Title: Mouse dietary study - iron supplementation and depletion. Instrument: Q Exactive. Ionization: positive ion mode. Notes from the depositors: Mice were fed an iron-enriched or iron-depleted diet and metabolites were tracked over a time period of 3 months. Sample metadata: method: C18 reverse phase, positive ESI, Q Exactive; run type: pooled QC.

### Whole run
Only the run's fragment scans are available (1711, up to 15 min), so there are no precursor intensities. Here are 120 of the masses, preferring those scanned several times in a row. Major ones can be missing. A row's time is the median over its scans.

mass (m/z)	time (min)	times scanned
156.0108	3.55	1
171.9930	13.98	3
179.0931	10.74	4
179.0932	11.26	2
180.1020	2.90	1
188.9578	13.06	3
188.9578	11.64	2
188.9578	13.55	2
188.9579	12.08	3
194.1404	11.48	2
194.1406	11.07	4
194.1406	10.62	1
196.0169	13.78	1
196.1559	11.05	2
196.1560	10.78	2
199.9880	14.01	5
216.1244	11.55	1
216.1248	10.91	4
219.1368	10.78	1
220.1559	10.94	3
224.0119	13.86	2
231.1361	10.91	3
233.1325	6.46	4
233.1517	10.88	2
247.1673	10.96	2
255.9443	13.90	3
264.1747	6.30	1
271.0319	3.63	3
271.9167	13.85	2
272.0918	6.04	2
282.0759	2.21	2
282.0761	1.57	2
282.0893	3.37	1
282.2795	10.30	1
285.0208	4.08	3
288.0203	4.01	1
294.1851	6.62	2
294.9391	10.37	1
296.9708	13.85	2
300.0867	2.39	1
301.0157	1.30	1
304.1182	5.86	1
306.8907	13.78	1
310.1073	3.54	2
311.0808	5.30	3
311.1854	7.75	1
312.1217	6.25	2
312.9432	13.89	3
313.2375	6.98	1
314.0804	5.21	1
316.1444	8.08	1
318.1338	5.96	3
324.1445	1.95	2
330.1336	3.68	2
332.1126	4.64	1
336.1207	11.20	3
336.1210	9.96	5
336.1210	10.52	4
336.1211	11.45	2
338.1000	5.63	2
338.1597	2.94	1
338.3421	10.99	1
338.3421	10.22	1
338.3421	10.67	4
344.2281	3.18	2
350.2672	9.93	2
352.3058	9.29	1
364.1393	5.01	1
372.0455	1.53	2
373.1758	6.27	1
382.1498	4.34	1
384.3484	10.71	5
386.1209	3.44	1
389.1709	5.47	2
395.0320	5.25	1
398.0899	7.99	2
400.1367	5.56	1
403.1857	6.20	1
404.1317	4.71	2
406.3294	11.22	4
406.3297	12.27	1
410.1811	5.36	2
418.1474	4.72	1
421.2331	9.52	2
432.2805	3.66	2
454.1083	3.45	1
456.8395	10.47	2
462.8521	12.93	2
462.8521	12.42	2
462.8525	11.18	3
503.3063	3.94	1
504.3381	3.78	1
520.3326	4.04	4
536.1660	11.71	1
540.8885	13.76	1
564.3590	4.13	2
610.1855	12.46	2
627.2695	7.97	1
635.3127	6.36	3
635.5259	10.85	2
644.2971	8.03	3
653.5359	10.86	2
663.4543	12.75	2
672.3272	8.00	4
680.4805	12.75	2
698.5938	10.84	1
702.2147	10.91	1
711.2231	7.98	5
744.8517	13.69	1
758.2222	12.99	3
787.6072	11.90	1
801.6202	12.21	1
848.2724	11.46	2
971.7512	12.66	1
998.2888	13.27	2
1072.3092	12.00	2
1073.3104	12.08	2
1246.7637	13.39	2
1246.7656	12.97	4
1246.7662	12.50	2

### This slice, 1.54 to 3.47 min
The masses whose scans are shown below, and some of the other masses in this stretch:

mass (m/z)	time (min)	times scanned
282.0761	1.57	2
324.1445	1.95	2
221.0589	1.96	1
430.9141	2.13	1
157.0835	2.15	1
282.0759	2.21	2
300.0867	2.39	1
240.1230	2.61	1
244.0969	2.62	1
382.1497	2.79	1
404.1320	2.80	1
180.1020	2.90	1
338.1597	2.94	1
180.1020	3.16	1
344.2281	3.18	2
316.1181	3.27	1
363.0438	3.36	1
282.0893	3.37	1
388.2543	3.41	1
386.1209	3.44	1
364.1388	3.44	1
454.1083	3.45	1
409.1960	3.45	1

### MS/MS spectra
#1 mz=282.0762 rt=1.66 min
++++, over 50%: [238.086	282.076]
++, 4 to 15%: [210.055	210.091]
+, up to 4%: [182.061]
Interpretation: Likely formula C16H11NO4 ([M+H]+, ion C16H12NO4+). (p = 0.81).
Fragment ions:
  m/z 182.061 C12H8NO+ (loss of C4H4O3)
  m/z 210.055 C13H8NO2+ (loss of C3H4O2)
  m/z 210.091 C14H12NO+ (loss of C2O3)
  m/z 238.086 C15H12NO2+ (loss of CO2)
  m/z 282.076 C16H12NO4+ (precursor)

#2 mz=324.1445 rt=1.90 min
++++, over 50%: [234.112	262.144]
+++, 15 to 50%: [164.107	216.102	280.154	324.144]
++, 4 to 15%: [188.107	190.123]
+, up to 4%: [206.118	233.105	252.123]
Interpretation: Tentative composition C16H22NO6+. (p = 0.63).
Fragment ions:
  m/z 164.107 C10H14NO+ (loss of C6H8O5)
  m/z 188.107 C12H14NO+ (loss of C4H8O5)
  m/z 190.123 C12H16NO+ (loss of C4H6O5)
  m/z 216.102 C13H14NO2+ (loss of C3H8O4)
  m/z 234.112 C13H16NO3+ (loss of C3H6O3)
  m/z 262.144 C15H20NO3+ (loss of CH2O3)
  m/z 280.154 C15H22NO4+ (loss of CO2)
  m/z 324.144 C16H22NO6+ (precursor)

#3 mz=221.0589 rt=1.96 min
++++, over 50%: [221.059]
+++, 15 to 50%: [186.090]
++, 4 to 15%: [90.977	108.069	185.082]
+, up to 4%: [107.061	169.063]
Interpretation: Likely formula C10H9ClN4 ([M+H]+, ion C10H10ClN4+). (p = 0.87).
Ranked candidates for C10H9ClN4 [M+H]+:
  4-N-(6-chloropyridazin-3-yl)benzene-1,4-diamine, Nc1ccc(Nc2ccc(Cl)nn2)cc1: 0.07
  Nc1ccc(Nc2nccc(Cl)n2)cc1 (in silico): 0.06
  4-N-(5-chloropyrimidin-2-yl)benzene-1,4-diamine, Nc1ccc(Nc2ncc(Cl)cn2)cc1: 0.06
  other: 0.81
Fragment ions:
  m/z 108.069 C6H8N2+•
  m/z 185.082 C10H9N4+ (loss of HCl)
  m/z 186.090 C10H10N4+•
  m/z 221.059 C10H10ClN4+ (precursor)

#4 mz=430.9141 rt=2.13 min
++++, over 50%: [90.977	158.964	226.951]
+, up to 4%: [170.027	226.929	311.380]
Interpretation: Reads as salt cluster ion. (p = 0.84)

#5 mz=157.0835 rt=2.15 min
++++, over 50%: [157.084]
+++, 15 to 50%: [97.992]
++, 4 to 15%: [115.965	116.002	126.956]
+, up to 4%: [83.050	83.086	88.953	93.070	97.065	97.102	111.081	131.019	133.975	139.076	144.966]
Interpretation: Low-mass fragments fit 83.050 C5H7O+. No confident formula. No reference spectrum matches.

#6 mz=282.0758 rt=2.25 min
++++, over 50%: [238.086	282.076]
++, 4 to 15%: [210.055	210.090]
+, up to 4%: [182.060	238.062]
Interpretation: Likely formula C16H11NO4 ([M+H]+, ion C16H12NO4+). (p = 0.81).
Fragment ions:
  m/z 210.055 C13H8NO2+ (loss of C3H4O2)
  m/z 238.086 C15H12NO2+ (loss of CO2)
  m/z 282.076 C16H12NO4+ (precursor)

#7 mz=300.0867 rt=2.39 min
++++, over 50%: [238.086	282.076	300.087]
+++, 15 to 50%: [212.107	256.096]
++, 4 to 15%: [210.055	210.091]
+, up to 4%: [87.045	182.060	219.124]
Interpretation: Likely formula C16H13NO5 ([M+H]+, ion C16H14NO5+). (p = 0.90).
Fragment ions:
  m/z 210.055 C13H8NO2+ (loss of C3H6O3)
  m/z 212.107 C14H14NO+ (loss of C2O4)
  m/z 238.086 C15H12NO2+ (loss of CH2O3)
  m/z 282.076 C16H12NO4+ (loss of H2O)
  m/z 300.087 C16H14NO5+ (precursor)

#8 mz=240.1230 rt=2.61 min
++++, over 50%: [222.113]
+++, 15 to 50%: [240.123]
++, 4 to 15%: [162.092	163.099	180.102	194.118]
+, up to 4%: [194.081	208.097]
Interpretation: Likely formula C12H17NO4 ([M+H]+, ion C12H18NO4+). (p = 0.92).
Fragment ions:
  m/z 162.092 C10H12NO+ (loss of C2H6O3)
  m/z 163.099 C10H13NO+•
  m/z 180.102 C10H14NO2+ (loss of C2H4O2)
  m/z 194.118 C11H16NO2+ (loss of CH2O2)
  m/z 222.113 C12H16NO3+ (loss of H2O)
  m/z 240.123 C12H18NO4+ (precursor)

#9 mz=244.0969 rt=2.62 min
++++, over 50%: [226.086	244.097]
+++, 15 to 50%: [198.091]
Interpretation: Likely formula C14H13NO3 ([M+H]+, ion C14H14NO3+). (p = 0.88).
Fragment ions:
  m/z 198.091 C13H12NO+ (loss of CH2O2)
  m/z 226.086 C14H12NO2+ (loss of H2O)
  m/z 244.097 C14H14NO3+ (precursor)

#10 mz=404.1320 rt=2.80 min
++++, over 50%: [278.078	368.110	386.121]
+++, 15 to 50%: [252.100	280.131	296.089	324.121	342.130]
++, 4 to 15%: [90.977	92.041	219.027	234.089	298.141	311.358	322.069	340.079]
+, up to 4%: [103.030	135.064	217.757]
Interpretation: Likely formula C18H23NO8 ([M+Na]+, ion C18H23NNaO8+). This ion alone may not settle the call. (p = 0.79).
Fragment ions:
  m/z 219.027 C9H8NaO5+ (loss of C9H15NO3)
  m/z 252.100 C14H15NNaO2+ (loss of C4H8O6)
  m/z 278.078 C14H14O6+•
  m/z 280.131 C16H19NNaO2+ (loss of C2H4O6)
  m/z 296.089 C14H16O7+•
  m/z 324.121 C17H19NNaO4+ (loss of CH4O4)
  m/z 386.121 C18H21NNaO7+ (loss of H2O)

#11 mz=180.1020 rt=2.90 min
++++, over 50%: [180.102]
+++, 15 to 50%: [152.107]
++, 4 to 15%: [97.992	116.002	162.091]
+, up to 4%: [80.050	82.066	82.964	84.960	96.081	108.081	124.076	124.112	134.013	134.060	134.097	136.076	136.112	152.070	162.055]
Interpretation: Ion formula C10H14NO2+; adduct and structure open. (p = 1.00).
Fragment ions:
  m/z 108.081 C7H10N+ (loss of C3H4O2)
  m/z 124.076 C7H10NO+ (loss of C3H4O)
  m/z 124.112 C8H14N+ (loss of C2O2)
  m/z 134.097 C9H12N+ (loss of CH2O2)
  m/z 152.070 C8H10NO2+ (loss of C2H4)
  m/z 152.107 C9H14NO+ (loss of CO)
  m/z 162.091 C10H12NO+ (loss of H2O)
  m/z 180.102 C10H14NO2+ (precursor)

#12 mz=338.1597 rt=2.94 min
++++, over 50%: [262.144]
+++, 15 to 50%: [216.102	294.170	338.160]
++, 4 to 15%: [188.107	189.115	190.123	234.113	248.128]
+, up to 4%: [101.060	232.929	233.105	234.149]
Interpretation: Tentative composition C17H24NO6+. (p = 0.85).
Fragment ions:
  m/z 188.107 C12H14NO+ (loss of C5H10O5)
  m/z 190.123 C12H16NO+ (loss of C5H8O5)
  m/z 216.102 C13H14NO2+ (loss of C4H10O4)
  m/z 234.113 C13H16NO3+ (loss of C4H8O3)
  m/z 248.128 C14H18NO3+ (loss of C3H6O3)
  m/z 262.144 C15H20NO3+ (loss of C2H4O3)
  m/z 294.170 C16H24NO4+ (loss of CO2)
  m/z 338.160 C17H24NO6+ (precursor)

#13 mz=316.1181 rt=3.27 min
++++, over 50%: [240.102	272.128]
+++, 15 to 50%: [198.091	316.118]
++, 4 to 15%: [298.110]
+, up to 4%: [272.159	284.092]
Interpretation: Tentative composition C17H18NO5+. (p = 0.52).
Fragment ions:
  m/z 198.091 C13H12NO+ (loss of C4H6O4)
  m/z 240.102 C15H14NO2+ (loss of C2H4O3)
  m/z 272.128 C16H18NO3+ (loss of CO2)
  m/z 316.118 C17H18NO5+ (precursor)

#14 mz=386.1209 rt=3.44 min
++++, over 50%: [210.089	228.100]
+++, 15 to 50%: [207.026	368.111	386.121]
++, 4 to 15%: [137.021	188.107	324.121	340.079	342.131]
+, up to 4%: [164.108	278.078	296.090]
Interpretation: Likely formula C18H21NO7 ([M+Na]+, ion C18H21NNaO7+). (p = 0.70).
Fragment ions:
  m/z 137.021 C5H6NaO3+
  m/z 188.107 C12H14NO+ (loss of C6H7NaO6)
  m/z 207.026 C8H8NaO5+ (loss of C10H13NO2)
  m/z 210.089 C12H13NNaO+ (loss of C6H8O6)
  m/z 228.100 C12H15NNaO2+ (loss of C6H6O5)
  m/z 324.121 C17H19NNaO4+ (loss of CH2O3)
  m/z 340.079 C16H15NNaO6+ (loss of C2H6O)
  m/z 368.111 C18H19NNaO6+ (loss of H2O)
  m/z 386.121 C18H21NNaO7+ (precursor)

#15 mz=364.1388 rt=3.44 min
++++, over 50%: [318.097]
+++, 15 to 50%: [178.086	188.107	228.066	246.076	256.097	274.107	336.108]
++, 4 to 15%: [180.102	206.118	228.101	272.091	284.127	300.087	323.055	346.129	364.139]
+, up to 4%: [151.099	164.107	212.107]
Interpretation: Elutes with scan 14, and the two masses fit one molecule, C18H21NO7, as [M+Na]+ there and [M+H]+ here. So this ion is probably C18H22NO7+.
Fragment ions:
  m/z 178.086 C10H12NO2+ (loss of C8H10O5)
  m/z 180.102 C10H14NO2+ (loss of C8H8O5)
  m/z 188.107 C12H14NO+ (loss of C6H8O6)
  m/z 206.118 C12H16NO2+ (loss of C6H6O5)
  m/z 228.066 C13H10NO3+ (loss of C5H12O4)
  m/z 228.101 C11H16O5+•
  m/z 246.076 C13H12NO4+ (loss of C5H10O3)
  m/z 256.097 C15H14NO3+ (loss of C3H8O4)
  m/z 274.107 C15H16NO4+ (loss of C3H6O3)
  m/z 300.087 C16H14NO5+
  m/z 318.097 C16H16NO6+ (loss of C2H6O)
  m/z 336.108 C16H18NO7+ (loss of C2H4)
  m/z 346.129 C18H20NO6+ (loss of H2O)
  m/z 364.139 C18H22NO7+ (precursor)

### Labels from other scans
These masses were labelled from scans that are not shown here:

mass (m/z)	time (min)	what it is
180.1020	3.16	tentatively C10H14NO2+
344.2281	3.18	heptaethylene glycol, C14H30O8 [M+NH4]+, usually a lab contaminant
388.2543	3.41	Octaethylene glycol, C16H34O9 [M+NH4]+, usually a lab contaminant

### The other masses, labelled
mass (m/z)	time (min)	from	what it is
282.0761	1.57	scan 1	probably C16H11NO4 [M+H]+
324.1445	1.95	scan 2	tentatively C16H22NO6+
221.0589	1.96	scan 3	probably C10H9ClN4 [M+H]+
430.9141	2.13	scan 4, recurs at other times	probably a salt cluster ion (perhaps background, or a peak's tail)
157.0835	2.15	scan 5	unknown
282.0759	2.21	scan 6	probably C16H11NO4 [M+H]+
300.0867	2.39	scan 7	probably C16H13NO5 [M+H]+
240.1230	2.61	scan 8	probably C12H17NO4 [M+H]+
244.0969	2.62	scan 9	probably C14H13NO3 [M+H]+
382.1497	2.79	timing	probably [M+H]+ of the molecule that gives 404.1320 (C18H23NO8)
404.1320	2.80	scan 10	probably C18H23NO8 [M+Na]+
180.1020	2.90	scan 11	C10H14NO2+
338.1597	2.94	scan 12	tentatively C17H24NO6+
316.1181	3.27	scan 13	tentatively C17H18NO5+
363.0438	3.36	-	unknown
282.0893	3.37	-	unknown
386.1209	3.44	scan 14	probably C18H21NO7 [M+Na]+
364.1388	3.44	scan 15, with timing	probably [M+H]+ of the molecule that gives 386.1209 (C18H21NO7)
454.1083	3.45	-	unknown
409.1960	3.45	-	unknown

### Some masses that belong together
- At 2.80 min, 2 masses probably come from one molecule, C18H23NO8: 404.1320 [M+Na]+ and 382.1497 [M+H]+.
- At 3.44 min, 2 masses probably come from one molecule, C18H21NO7: 386.1209 [M+Na]+ and 364.1388 [M+H]+.